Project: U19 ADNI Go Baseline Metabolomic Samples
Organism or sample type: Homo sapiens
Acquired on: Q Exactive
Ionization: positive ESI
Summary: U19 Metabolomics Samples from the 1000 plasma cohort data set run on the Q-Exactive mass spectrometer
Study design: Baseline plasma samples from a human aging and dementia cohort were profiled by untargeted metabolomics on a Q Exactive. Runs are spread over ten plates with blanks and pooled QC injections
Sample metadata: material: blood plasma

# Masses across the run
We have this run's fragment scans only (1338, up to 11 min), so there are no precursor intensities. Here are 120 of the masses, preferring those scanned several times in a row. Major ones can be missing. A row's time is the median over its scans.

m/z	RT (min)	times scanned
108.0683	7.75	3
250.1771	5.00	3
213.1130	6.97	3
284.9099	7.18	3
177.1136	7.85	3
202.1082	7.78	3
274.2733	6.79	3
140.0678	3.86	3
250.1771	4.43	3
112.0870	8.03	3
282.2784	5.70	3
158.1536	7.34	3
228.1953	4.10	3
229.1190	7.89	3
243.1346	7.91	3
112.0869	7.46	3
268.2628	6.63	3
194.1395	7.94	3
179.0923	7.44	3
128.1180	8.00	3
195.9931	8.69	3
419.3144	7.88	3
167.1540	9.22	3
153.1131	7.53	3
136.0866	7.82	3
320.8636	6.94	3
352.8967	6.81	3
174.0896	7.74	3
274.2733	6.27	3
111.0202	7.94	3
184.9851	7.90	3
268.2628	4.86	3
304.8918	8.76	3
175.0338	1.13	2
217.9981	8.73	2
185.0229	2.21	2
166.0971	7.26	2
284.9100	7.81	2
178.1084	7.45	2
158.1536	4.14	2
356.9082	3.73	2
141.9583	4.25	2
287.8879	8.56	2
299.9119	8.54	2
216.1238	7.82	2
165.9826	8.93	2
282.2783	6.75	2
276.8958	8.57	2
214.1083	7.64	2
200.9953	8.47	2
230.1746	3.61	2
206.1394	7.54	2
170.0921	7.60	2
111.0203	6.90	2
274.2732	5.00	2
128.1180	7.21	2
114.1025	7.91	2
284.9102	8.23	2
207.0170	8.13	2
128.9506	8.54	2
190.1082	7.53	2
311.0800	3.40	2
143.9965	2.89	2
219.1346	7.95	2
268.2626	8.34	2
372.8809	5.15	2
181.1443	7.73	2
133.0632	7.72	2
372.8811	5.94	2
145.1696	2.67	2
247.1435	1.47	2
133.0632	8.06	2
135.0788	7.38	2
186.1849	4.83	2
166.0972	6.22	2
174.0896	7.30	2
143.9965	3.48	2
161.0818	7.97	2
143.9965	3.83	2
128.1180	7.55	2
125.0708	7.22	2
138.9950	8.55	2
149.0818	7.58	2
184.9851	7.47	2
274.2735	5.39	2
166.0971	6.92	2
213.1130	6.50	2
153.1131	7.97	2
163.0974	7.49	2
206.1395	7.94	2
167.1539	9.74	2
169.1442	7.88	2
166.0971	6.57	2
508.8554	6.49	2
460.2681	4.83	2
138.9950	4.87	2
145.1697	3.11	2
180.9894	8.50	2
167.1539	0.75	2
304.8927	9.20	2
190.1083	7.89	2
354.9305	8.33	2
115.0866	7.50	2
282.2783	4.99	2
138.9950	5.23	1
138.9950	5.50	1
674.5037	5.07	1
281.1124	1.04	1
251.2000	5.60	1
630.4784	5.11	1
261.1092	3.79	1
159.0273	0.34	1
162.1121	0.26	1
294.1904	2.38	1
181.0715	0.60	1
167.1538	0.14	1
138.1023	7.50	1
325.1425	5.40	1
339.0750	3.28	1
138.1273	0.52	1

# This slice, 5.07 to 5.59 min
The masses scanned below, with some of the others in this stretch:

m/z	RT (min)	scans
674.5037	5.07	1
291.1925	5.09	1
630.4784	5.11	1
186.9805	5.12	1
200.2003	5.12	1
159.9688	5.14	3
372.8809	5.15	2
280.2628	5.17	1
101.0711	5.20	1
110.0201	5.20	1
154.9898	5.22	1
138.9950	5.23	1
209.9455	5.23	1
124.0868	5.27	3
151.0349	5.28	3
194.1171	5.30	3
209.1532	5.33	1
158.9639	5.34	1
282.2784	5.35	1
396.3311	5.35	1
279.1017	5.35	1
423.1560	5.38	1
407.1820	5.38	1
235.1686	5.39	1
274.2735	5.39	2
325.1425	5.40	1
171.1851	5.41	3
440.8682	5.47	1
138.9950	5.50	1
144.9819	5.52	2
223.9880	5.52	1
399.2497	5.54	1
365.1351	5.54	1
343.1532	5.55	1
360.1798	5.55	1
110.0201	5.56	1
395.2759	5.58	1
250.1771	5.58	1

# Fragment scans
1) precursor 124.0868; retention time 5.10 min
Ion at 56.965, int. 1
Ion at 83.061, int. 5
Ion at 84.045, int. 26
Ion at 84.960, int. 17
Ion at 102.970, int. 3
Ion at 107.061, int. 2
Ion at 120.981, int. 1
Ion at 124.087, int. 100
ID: Best ion formula, uncertain: C6H10N3+. This spectrum alone may not be enough to confirm it.

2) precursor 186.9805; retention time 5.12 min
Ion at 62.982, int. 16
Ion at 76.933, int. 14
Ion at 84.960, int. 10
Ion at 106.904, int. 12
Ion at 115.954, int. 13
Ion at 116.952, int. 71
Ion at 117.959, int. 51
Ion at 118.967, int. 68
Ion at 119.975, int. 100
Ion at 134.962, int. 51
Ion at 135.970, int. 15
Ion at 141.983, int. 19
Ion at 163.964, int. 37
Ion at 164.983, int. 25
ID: Likely inorganic or metal-containing ion. Estimated probability 0.80.

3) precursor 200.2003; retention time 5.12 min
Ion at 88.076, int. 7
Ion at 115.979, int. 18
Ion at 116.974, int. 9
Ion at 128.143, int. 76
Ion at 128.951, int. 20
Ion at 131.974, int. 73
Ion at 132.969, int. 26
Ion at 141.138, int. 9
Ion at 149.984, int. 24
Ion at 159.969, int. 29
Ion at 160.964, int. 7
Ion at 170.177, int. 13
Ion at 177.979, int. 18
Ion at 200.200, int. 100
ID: Ion formula C12H26NO+; adduct and structure open. This scan alone may not settle the call. Some main peaks are unassigned, so the spectrum may be mixed.

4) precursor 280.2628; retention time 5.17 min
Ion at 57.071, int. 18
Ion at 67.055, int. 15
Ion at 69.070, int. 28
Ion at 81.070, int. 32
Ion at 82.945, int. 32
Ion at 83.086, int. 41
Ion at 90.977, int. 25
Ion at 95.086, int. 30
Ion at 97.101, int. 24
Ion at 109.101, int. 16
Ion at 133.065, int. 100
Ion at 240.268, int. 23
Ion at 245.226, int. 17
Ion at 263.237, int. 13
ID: Ion formula C18H34NO+; adduct and structure open. Estimated probability 1.00.
Annotated peaks:
  m/z 57.071 C4H9+
  m/z 67.055 C5H7+
  m/z 69.070 C5H9+
  m/z 81.070 C6H9+
  m/z 83.086 C6H11+
  m/z 95.086 C7H11+
  m/z 97.101 C7H13+
  m/z 109.101 C8H13+
  m/z 245.226 C18H29+ (H2O + NH3 lost)
  m/z 263.237 C18H31O+ (NH3 lost)

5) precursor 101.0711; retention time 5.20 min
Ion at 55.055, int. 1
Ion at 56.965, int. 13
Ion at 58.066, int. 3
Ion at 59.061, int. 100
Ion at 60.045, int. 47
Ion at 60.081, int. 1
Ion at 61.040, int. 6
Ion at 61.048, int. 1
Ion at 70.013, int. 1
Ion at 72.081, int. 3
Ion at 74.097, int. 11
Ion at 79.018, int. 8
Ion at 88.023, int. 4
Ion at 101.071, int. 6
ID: Best ion formula, uncertain: C4H9N2O+. Estimated probability 0.88.
Annotated peaks:
  m/z 59.061 C2H7N2+ (C2H2O lost)
  m/z 60.045 C2H6NO+ (C2H3N lost)
  m/z 101.071 C4H9N2O+ (precursor)

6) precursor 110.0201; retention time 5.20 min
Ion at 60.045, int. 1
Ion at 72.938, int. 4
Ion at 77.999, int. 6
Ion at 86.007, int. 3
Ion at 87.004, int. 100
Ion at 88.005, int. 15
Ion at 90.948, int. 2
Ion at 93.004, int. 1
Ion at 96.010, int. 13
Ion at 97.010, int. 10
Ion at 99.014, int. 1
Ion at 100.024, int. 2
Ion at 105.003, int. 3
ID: Likely inorganic or metal-containing ion. This scan alone may not settle the call. Estimated probability 0.89.

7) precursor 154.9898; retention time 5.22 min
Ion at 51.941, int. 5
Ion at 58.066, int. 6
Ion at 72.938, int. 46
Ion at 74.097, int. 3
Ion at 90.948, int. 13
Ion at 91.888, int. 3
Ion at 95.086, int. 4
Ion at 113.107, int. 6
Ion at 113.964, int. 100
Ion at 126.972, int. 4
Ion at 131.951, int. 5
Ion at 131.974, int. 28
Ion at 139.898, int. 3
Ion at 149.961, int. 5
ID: Likely inorganic or metal-containing ion. Estimated probability 0.80.

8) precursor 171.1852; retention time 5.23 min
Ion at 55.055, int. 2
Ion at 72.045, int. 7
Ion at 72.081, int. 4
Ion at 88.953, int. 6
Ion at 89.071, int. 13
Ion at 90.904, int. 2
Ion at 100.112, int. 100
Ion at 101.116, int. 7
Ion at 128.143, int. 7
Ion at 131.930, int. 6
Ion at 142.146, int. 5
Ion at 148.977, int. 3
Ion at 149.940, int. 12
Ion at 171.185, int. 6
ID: Likely formula C10H22N2 ([M+H]+, ion C10H23N2+). Estimated probability 0.90.
Annotated peaks:
  m/z 72.081 C4H10N+ (C6H13N lost)
  m/z 100.112 C6H14N+ (C4H9N lost)
  m/z 128.143 C8H18N+ (C2H5N lost)
  m/z 171.185 C10H23N2+ (precursor)

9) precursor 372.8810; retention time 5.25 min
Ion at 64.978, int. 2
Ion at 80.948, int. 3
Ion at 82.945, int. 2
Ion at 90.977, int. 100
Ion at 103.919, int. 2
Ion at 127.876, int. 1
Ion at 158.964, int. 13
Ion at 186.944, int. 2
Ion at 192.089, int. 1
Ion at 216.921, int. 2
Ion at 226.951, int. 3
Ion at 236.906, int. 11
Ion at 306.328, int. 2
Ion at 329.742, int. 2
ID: Likely inorganic or metal-containing ion. Estimated probability 0.80.

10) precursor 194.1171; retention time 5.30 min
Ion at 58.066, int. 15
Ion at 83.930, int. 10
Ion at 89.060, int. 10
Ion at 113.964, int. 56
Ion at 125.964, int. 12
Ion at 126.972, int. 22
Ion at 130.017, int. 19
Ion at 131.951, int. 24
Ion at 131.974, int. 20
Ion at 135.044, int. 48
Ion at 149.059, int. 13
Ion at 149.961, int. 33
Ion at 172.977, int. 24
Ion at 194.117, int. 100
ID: Ion formula C11H16NO2+; adduct and structure open. This scan alone may not settle the call. Some main peaks are unassigned, so the spectrum may be mixed.

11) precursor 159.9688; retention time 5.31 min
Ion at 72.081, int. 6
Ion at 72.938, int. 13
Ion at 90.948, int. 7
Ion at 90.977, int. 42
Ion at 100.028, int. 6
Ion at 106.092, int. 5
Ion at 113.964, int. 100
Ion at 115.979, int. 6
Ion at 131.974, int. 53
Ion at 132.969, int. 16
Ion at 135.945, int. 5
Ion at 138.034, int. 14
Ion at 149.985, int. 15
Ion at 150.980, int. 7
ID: Likely inorganic or metal-containing ion. Estimated probability 0.80.

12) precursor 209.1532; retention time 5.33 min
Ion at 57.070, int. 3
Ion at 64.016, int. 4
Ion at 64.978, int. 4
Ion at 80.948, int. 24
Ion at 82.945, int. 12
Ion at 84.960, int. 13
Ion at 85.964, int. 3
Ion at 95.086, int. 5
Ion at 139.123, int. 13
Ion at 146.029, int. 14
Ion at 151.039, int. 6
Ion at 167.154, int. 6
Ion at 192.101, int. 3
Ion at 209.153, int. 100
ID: Best ion formula, uncertain: C13H21O2+. This scan alone may not settle the call.

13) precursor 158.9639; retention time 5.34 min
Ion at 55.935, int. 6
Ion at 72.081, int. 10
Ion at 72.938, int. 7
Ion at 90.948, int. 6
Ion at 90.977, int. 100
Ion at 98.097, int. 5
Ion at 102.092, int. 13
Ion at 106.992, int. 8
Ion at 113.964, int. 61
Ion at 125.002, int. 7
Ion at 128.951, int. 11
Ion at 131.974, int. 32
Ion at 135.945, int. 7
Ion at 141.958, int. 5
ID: Likely salt cluster ion. Estimated probability 0.80.

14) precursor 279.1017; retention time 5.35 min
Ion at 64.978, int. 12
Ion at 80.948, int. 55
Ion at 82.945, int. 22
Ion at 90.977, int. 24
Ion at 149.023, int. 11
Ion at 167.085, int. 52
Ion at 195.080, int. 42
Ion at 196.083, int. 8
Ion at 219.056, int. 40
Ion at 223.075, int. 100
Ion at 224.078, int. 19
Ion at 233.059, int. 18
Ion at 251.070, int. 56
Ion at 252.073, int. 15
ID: By mass alone: 149.023 C8H5O3+.

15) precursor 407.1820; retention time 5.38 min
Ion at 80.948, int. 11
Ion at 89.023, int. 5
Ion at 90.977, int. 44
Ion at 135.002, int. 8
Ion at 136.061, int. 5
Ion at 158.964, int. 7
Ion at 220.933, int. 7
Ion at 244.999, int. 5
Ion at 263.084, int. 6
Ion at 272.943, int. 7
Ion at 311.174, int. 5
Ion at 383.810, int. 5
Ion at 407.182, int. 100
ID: By mass alone: 136.061 C5H6N5+, 89.023 C3H5O3+.

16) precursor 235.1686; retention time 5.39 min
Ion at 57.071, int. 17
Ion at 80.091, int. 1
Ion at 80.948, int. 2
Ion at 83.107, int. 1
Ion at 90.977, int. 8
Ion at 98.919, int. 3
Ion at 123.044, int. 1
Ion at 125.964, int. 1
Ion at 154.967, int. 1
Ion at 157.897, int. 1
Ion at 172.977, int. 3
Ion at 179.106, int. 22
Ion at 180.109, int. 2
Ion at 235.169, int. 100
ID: Likely 3,5-Ditert-butyl-4-hydroxybenzaldehyde, CC(C)(C)c1cc(C=O)cc(C(C)(C)C)c1O (C15H22O2, [M+H]+). Estimated probability 0.86.
Ranked candidates for C15H22O2 [M+H]+:
  3,5-Ditert-butyl-4-hydroxybenzaldehyde, CC(C)(C)c1cc(C=O)cc(C(C)(C)C)c1O: 86%
  3,5-Di-tert-butylsalicylaldehyde, CC(C)(C)c1cc(C=O)c(O)c(C(C)(C)C)c1: 8%
  none of these: 6%
Annotated peaks:
  m/z 57.071 C4H9+
  m/z 123.044 C7H7O2+
  m/z 179.106 C11H15O2+ (C4H8 lost)
  m/z 235.169 C15H23O2+ (precursor)

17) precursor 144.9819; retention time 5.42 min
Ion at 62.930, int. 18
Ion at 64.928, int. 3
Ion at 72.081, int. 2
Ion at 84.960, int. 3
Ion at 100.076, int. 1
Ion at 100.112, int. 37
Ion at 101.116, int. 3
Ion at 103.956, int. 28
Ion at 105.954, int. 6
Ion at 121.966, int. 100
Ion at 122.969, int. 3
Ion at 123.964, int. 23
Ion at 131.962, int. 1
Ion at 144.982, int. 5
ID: Likely inorganic or metal-containing ion. Estimated probability 0.80.

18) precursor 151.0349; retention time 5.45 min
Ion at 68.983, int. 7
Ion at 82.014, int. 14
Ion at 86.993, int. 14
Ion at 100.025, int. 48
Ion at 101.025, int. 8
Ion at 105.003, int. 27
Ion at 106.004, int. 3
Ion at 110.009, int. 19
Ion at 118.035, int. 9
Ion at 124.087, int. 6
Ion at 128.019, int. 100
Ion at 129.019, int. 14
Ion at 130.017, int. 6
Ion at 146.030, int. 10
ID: Probably not a sample metabolite as such: magnesium adduct ion, MgC5H7N2O2+. Estimated probability 0.79.

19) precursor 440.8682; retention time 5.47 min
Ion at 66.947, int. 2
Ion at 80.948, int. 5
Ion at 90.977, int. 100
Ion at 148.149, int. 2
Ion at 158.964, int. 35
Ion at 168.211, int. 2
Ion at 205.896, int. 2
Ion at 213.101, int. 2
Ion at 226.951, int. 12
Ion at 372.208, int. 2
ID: Likely inorganic or metal-containing ion. Estimated probability 0.80.

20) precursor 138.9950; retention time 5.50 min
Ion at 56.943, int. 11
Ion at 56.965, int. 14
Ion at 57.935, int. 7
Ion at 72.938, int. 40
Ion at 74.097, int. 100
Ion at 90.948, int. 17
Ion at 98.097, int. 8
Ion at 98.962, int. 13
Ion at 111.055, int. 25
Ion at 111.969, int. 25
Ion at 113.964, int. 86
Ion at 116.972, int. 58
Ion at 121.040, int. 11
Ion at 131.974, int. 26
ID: Likely inorganic or metal-containing ion. Estimated probability 0.80.

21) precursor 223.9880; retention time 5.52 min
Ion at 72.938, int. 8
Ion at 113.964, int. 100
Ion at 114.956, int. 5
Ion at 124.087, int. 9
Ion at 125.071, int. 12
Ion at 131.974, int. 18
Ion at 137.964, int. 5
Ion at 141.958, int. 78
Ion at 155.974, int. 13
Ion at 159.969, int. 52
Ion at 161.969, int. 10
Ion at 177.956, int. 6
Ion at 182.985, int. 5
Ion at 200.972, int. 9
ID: Likely inorganic or metal-containing ion. Estimated probability 0.80.

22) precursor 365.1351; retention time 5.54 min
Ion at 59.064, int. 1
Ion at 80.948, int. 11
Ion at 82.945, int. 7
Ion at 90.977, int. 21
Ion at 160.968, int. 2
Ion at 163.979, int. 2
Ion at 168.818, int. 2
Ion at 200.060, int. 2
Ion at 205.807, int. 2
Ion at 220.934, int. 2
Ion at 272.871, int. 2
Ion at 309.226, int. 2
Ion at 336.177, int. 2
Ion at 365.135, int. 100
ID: Ion formula C20H22NaO5+; adduct and structure open. This ion alone may not settle the call.

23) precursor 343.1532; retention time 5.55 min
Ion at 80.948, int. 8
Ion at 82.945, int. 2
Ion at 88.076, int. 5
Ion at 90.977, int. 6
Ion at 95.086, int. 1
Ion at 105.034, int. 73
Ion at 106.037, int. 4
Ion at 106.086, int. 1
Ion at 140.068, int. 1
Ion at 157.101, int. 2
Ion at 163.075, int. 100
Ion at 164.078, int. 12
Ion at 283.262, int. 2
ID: Tentatively Di(propylene glycol) dibenzoate, CC(COCC(C)OC(=O)c1ccccc1)OC(=O)c1ccccc1 (C20H22O5, [M+H]+). Estimated probability 0.60. Likely class: Benzene and substituted derivatives.
Ranked candidates for C20H22O5 [M+H]+:
  Di(propylene glycol) dibenzoate, CC(COCC(C)OC(=O)c1ccccc1)OC(=O)c1ccccc1: 60%
  2-(2-benzoyloxypropoxy)propyl benzoate, CC(COC(=O)c1ccccc1)OCC(C)OC(=O)c1ccccc1: 11%
  3-(3-benzoyloxypropoxy)propyl benzoate, O=C(OCCCOCCCOC(=O)c1ccccc1)c1ccccc1: 10%
  2-(1-benzoyloxypropan-2-yloxy)propyl benzoate, CC(COC(=O)c1ccccc1)OC(C)COC(=O)c1ccccc1: 9%
  none of these: 10%
Annotated peaks:
  m/z 105.034 C7H5O+
  m/z 163.075 C10H11O2+

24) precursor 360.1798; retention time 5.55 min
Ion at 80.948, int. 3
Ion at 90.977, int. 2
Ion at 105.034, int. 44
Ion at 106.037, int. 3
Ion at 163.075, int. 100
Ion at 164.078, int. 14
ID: Comes out with scan 23, and together they fit one molecule, C20H22O5, as [M+H]+ there and [M+NH4]+ here. Tentatively Di(propylene glycol) dibenzoate, CC(COCC(C)OC(=O)c1ccccc1)OC(=O)c1ccccc1 (C20H22O5, [M+NH4]+). Estimated probability 0.63. Likely class: Benzene and substituted derivatives.
Ranked candidates for C20H22O5 [M+NH4]+:
  Di(propylene glycol) dibenzoate, CC(COCC(C)OC(=O)c1ccccc1)OC(=O)c1ccccc1: 63%
  2-(2-benzoyloxypropoxy)propyl benzoate, CC(COC(=O)c1ccccc1)OCC(C)OC(=O)c1ccccc1: 14%
  2-(1-benzoyloxypropan-2-yloxy)propyl benzoate, CC(COC(=O)c1ccccc1)OC(C)COC(=O)c1ccccc1: 6%
  3-(3-benzoyloxypropoxy)propyl benzoate, O=C(OCCCOCCCOC(=O)c1ccccc1)c1ccccc1: 4%
  none of these: 13%
Annotated peaks:
  m/z 105.034 C7H5O+
  m/z 163.075 C10H11O2+

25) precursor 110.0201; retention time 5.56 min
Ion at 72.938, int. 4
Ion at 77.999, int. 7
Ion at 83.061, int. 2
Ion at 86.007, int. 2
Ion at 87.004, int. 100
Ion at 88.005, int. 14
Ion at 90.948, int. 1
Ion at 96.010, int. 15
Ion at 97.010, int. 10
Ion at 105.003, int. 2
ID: Likely inorganic or metal-containing ion. This scan alone may not settle the call. Estimated probability 0.89.

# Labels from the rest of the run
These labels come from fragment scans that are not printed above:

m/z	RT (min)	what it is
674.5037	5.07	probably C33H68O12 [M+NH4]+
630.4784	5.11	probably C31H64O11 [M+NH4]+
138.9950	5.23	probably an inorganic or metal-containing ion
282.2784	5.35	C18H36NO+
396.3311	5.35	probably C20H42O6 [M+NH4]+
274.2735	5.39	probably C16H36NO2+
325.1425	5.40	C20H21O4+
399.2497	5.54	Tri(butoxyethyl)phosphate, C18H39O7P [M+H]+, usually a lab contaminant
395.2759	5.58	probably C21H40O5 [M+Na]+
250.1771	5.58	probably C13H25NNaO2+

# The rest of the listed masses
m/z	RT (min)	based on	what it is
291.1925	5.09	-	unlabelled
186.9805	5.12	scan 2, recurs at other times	probably an inorganic or metal-containing ion (perhaps background, or a peak's tail)
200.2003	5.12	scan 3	probably C12H26NO+ (the spectrum may be mixed)
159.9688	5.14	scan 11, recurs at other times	probably an inorganic or metal-containing ion (perhaps background, or a peak's tail)
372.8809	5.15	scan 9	probably an inorganic or metal-containing ion
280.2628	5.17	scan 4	C18H34NO+
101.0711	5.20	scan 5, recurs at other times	tentatively C4H9N2O+ (perhaps background, or a peak's tail)
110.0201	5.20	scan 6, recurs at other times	probably an inorganic or metal-containing ion (perhaps background, or a peak's tail)
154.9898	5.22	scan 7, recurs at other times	probably an inorganic or metal-containing ion (perhaps background, or a peak's tail)
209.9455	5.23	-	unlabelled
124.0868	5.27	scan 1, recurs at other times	tentatively C6H10N3+ (perhaps background, or a peak's tail)
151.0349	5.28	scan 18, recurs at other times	probably a magnesium adduct ion (perhaps background, or a peak's tail)
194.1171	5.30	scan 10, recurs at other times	probably C11H16NO2+ (the spectrum may be mixed) (perhaps background, or a peak's tail)
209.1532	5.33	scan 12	tentatively C13H21O2+
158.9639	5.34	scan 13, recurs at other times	probably a salt cluster ion (perhaps background, or a peak's tail)
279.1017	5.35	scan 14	unlabelled
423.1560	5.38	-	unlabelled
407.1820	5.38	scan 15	unlabelled
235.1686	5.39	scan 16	likely 3,5-Ditert-butyl-4-hydroxybenzaldehyde, C15H22O2 [M+H]+, usually a lab contaminant
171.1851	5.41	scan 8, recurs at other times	probably C10H22N2 [M+H]+ (perhaps background, or a peak's tail)
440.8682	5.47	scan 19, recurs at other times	probably an inorganic or metal-containing ion (perhaps background, or a peak's tail)
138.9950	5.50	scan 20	probably an inorganic or metal-containing ion
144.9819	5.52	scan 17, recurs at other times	probably an inorganic or metal-containing ion (perhaps background, or a peak's tail)
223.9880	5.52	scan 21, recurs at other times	probably an inorganic or metal-containing ion (perhaps background, or a peak's tail)
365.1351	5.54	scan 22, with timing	probably [M+Na]+ of the molecule that gives 343.1532 (tentatively Di(propylene glycol) dibenzoate), usually a lab contaminant
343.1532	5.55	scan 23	tentatively Di(propylene glycol) dibenzoate, C20H22O5 [M+H]+, usually a lab contaminant
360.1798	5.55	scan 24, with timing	probably [M+NH4]+ of the molecule that gives 343.1532 (tentatively Di(propylene glycol) dibenzoate), usually a lab contaminant
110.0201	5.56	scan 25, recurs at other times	probably an inorganic or metal-containing ion (perhaps background, or a peak's tail)

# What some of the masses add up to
- At 5.55 min, 3 masses probably come from one molecule, tentatively Di(propylene glycol) dibenzoate (C20H22O5), usually a lab contaminant: 343.1532 [M+H]+, 365.1351 [M+Na]+ and 360.1798 [M+NH4]+.